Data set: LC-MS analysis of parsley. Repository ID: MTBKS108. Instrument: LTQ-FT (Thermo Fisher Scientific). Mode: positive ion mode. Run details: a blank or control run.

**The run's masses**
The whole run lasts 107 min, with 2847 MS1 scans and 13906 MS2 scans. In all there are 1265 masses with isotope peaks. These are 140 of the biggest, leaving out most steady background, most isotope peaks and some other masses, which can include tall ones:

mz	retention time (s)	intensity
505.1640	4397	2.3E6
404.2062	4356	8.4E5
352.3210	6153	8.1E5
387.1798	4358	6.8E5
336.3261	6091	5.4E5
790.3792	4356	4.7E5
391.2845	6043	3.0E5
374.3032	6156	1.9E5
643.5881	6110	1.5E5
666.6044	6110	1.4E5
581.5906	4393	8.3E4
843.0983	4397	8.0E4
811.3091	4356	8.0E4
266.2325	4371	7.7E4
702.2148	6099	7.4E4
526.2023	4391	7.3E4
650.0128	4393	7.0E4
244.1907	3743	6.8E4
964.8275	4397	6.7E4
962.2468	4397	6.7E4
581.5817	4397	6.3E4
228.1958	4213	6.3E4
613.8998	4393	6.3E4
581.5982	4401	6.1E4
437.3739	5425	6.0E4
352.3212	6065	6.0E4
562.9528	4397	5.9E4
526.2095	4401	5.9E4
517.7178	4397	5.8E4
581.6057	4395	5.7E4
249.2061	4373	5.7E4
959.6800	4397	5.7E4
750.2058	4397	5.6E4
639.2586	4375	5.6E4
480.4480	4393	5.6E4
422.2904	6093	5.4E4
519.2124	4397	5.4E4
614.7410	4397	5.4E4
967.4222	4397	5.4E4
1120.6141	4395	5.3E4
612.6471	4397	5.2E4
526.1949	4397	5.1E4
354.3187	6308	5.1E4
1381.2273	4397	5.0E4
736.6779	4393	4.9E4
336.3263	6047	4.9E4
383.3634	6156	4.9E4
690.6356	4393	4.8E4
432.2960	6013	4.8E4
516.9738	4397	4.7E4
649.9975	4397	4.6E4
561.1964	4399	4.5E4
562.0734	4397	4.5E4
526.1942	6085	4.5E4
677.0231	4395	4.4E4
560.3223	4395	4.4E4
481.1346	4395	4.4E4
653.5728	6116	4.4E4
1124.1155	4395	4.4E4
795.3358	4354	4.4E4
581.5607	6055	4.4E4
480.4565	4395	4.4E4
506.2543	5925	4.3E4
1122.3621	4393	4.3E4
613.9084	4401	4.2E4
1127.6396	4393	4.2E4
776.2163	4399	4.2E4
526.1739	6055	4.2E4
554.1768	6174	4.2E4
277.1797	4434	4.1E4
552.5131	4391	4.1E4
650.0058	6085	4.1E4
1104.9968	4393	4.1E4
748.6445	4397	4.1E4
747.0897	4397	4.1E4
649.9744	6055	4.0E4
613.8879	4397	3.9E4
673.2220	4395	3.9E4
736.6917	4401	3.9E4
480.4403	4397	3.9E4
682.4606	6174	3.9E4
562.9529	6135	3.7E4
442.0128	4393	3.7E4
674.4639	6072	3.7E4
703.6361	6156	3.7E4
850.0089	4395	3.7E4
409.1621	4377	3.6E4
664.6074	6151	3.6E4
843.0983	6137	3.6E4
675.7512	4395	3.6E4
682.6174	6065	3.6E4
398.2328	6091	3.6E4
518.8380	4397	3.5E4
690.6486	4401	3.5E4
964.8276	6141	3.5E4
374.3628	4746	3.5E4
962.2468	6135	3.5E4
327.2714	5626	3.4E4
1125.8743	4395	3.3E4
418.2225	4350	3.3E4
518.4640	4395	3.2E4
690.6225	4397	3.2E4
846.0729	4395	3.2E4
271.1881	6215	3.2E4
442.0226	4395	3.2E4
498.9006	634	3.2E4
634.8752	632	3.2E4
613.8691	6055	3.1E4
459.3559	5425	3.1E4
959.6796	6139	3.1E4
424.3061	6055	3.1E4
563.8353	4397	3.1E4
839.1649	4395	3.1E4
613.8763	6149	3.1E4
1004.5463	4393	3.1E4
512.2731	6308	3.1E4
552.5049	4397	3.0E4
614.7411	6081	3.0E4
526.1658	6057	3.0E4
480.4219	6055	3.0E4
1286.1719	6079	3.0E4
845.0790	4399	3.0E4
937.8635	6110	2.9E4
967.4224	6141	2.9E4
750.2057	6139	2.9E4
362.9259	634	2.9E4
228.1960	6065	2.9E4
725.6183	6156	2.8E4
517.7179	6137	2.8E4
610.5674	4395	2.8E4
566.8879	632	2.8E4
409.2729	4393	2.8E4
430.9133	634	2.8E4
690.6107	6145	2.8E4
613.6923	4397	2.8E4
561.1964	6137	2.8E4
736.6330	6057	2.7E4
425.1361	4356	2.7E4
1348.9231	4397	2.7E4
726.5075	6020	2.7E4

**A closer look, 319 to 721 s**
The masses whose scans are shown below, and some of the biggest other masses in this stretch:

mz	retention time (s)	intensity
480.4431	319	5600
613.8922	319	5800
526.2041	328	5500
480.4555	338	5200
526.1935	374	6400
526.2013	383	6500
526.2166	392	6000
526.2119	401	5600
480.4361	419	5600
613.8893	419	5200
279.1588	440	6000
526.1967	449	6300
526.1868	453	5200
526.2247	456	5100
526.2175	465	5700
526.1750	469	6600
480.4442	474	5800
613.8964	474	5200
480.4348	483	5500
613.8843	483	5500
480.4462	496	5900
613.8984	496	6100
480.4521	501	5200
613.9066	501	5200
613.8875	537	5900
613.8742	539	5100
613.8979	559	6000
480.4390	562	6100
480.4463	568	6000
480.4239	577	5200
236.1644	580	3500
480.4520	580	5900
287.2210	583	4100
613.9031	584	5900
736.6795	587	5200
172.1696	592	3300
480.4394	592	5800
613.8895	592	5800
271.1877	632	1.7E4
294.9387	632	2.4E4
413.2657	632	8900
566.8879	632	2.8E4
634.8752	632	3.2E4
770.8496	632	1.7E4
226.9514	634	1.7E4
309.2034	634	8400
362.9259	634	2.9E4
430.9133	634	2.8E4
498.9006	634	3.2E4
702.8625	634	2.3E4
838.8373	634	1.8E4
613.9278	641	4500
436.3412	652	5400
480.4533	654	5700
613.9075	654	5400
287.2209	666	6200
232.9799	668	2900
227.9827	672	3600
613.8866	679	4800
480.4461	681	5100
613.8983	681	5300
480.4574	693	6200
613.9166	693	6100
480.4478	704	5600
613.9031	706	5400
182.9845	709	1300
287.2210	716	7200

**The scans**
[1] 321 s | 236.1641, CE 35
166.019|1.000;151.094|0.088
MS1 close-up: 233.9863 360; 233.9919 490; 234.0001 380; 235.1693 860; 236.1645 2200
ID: Best ion formula, uncertain: C14H22NO2+. Much of the strong signal is not assigned to this ion.

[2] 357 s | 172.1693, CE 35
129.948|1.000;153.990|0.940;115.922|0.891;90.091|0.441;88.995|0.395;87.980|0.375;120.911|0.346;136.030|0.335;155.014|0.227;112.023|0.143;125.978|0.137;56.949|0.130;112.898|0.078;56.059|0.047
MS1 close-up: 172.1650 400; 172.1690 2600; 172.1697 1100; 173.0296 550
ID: Best ion formula, uncertain: C10H22NO+. This scan alone may not settle the call. Much of the strong signal is not assigned to this ion.

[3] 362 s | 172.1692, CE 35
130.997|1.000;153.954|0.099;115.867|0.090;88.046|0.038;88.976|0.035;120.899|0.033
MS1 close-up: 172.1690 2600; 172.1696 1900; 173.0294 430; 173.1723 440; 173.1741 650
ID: Best ion formula, uncertain: C10H22NO+. Much of the strong signal is not assigned to this ion.

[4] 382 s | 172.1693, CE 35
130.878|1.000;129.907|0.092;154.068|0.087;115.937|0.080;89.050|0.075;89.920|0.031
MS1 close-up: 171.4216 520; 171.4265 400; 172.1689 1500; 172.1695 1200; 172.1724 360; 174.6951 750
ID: Best ion formula, uncertain: C10H22NO+. Much of the strong signal is not assigned to this ion. The spectrum may be mixed.

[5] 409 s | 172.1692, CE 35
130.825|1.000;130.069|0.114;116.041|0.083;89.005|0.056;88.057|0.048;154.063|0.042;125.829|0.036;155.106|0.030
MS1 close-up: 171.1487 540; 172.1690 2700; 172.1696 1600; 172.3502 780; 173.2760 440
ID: Best ion formula, uncertain: C10H22NO+. Much of the strong signal is not assigned to this ion.

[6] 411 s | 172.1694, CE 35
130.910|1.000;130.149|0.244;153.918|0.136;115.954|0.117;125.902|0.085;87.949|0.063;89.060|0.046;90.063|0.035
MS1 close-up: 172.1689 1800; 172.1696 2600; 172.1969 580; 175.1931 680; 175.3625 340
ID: Best ion formula, uncertain: C10H22NO+. Much of the strong signal is not assigned to this ion.

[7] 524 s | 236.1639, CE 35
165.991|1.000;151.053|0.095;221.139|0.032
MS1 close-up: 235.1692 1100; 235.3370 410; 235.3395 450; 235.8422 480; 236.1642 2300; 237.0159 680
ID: Best ion formula, uncertain: C14H22NO2+. This scan alone may not settle the call. Much of the strong signal is not assigned to this ion.

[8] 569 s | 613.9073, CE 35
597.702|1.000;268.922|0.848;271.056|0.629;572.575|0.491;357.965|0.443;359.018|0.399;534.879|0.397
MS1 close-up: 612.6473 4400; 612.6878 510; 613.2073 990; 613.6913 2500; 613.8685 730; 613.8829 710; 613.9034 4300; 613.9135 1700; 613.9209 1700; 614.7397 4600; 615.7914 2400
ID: Reads as inorganic or metal-containing ion. (p = 0.65) The spectrum may be mixed.

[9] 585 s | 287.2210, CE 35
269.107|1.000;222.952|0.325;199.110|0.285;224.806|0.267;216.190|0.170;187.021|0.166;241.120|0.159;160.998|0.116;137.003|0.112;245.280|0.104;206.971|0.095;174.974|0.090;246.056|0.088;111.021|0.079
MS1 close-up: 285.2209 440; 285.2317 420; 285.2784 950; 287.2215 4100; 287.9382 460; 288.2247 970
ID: Best ion formula, uncertain: C16H31O4+. This scan alone may not settle the call. Much of the strong signal is not assigned to this ion.

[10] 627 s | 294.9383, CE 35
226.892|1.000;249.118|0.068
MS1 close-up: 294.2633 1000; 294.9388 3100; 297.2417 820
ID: Reads as salt cluster ion. (p = 0.65)

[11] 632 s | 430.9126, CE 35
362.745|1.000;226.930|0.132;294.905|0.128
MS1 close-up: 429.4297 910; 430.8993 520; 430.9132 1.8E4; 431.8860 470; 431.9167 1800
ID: Reads as salt cluster ion. (p = 0.65)

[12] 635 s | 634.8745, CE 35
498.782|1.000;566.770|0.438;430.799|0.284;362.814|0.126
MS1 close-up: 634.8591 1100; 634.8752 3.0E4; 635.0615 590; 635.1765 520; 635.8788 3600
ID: Reads as salt cluster ion. (p = 0.65)

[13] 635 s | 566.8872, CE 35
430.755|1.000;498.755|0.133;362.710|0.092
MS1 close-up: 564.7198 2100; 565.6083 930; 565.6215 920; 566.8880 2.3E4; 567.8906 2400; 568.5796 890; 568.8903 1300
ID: Reads as salt cluster ion. (p = 0.65)

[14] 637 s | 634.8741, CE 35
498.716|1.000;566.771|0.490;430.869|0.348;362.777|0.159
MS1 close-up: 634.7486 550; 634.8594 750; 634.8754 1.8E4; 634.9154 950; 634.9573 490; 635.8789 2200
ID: Reads as salt cluster ion. (p = 0.65)

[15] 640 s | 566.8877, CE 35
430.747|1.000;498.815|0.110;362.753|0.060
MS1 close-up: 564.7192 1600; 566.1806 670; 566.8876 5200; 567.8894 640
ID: Reads as salt cluster ion. (p = 0.65)

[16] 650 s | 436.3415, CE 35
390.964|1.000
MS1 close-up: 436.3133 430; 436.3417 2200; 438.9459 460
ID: Best ion formula, uncertain: C26H46NO4+. Much of the strong signal is not assigned to this ion.

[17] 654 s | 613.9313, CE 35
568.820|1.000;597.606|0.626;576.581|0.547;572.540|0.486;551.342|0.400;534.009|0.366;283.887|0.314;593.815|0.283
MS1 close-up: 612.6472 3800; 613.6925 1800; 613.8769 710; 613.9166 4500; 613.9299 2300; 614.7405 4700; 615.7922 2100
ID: Reads as inorganic or metal-containing ion. (p = 0.65) The spectrum may be mixed.

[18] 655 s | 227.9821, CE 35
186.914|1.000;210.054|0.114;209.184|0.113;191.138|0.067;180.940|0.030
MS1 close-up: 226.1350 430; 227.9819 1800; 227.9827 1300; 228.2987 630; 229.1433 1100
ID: Reads as inorganic or metal-containing ion. This scan alone may not settle the call. (p = 0.78) The spectrum may be mixed.

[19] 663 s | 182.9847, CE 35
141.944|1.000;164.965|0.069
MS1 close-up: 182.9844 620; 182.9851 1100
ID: Reads as inorganic or metal-containing ion. (p = 0.65)

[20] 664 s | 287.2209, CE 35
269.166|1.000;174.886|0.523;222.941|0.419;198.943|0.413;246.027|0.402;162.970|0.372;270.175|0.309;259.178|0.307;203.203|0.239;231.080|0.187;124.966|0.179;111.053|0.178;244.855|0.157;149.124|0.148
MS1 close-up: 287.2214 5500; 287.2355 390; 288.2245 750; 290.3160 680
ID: Best ion formula, uncertain: C16H31O4+. This scan alone may not settle the call. Much of the strong signal is not assigned to this ion.

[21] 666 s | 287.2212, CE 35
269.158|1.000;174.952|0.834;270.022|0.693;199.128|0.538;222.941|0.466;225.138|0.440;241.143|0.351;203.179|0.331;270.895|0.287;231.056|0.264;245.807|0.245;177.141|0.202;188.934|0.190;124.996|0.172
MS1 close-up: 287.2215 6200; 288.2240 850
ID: Best ion formula, uncertain: C16H31O4+. This scan alone may not settle the call. Much of the strong signal is not assigned to this ion.

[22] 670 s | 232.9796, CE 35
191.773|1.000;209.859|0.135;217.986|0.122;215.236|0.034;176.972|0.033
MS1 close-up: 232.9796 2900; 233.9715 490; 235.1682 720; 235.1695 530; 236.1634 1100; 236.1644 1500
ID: Reads as inorganic or metal-containing ion. (p = 0.65)

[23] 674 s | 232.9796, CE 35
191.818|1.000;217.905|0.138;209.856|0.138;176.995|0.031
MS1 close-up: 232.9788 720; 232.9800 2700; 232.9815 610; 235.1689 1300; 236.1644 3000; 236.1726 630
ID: Reads as inorganic or metal-containing ion. This scan alone may not settle the call. (p = 0.78)

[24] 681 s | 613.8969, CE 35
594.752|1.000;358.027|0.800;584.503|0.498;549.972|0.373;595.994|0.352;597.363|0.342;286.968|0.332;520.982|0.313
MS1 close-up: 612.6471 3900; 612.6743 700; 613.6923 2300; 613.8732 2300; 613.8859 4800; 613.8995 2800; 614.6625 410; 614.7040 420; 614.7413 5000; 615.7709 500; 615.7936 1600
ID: Reads as inorganic or metal-containing ion. (p = 0.65) The spectrum may be mixed.

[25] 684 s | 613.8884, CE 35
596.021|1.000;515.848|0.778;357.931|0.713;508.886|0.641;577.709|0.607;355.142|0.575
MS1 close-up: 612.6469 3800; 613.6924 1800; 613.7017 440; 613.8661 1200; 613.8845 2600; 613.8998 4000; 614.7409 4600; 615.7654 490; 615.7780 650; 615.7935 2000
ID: Reads as inorganic or metal-containing ion. (p = 0.65) The spectrum may be mixed.

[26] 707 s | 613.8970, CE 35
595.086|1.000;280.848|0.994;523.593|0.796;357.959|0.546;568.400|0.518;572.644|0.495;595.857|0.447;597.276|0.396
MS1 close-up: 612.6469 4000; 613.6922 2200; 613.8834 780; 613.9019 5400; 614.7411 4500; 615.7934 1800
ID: Reads as inorganic or metal-containing ion. (p = 0.65)

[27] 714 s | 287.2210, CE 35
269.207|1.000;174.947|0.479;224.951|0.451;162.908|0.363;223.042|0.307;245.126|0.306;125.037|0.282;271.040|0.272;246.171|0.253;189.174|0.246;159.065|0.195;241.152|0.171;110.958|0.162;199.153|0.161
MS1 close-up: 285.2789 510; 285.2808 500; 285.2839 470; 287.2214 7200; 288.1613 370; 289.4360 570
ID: Best ion formula, uncertain: C16H31O4+. This scan alone may not settle the call. Much of the strong signal is not assigned to this ion.

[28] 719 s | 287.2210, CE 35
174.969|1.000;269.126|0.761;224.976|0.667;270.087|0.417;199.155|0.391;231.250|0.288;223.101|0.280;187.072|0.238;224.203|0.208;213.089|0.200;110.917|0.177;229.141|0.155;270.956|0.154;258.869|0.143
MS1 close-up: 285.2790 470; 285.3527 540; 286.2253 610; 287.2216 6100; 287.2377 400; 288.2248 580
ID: Best ion formula, uncertain: C16H31O4+. This scan alone may not settle the call. Much of the strong signal is not assigned to this ion.

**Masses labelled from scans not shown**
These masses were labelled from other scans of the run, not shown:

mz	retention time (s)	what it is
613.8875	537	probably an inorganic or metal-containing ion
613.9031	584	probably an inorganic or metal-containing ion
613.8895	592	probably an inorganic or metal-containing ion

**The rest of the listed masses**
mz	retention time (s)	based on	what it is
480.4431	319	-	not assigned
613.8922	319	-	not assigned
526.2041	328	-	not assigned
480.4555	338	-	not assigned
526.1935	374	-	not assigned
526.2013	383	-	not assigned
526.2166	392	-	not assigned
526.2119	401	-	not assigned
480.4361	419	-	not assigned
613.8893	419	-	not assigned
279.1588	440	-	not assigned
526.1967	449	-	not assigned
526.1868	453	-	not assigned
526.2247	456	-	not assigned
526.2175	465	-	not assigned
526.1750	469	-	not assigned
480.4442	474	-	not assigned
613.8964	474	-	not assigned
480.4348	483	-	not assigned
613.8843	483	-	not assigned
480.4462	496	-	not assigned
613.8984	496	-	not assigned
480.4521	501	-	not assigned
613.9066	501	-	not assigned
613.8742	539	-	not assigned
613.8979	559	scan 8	probably an inorganic or metal-containing ion
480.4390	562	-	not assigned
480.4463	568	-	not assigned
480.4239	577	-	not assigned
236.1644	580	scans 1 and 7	tentatively C14H22NO2+ (the spectrum may be mixed)
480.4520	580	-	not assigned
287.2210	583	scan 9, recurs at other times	tentatively C16H31O4+ (the spectrum may be mixed) (perhaps background, or a peak's tail)
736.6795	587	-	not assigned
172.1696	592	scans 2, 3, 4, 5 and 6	tentatively C10H22NO+ (the spectrum may be mixed)
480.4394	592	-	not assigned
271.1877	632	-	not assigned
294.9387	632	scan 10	probably a salt cluster ion
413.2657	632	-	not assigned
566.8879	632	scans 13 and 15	probably a salt cluster ion
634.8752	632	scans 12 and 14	probably a salt cluster ion
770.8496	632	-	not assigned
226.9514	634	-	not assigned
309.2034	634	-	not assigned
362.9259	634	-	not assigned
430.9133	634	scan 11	probably a salt cluster ion
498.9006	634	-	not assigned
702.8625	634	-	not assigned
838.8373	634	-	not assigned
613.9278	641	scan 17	probably an inorganic or metal-containing ion
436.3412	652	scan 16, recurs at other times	tentatively C26H46NO4+ (the spectrum may be mixed) (perhaps background, or a peak's tail)
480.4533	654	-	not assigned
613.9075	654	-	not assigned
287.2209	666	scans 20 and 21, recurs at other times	tentatively C16H31O4+ (the spectrum may be mixed) (perhaps background, or a peak's tail)
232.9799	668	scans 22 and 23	probably an inorganic or metal-containing ion
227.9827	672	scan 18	probably an inorganic or metal-containing ion
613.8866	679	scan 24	probably an inorganic or metal-containing ion
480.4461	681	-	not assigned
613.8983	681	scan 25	probably an inorganic or metal-containing ion
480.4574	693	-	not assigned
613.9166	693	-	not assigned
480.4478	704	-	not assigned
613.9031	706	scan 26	probably an inorganic or metal-containing ion
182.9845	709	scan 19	probably an inorganic or metal-containing ion
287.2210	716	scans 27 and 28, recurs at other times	tentatively C16H31O4+ (the spectrum may be mixed) (perhaps background, or a peak's tail)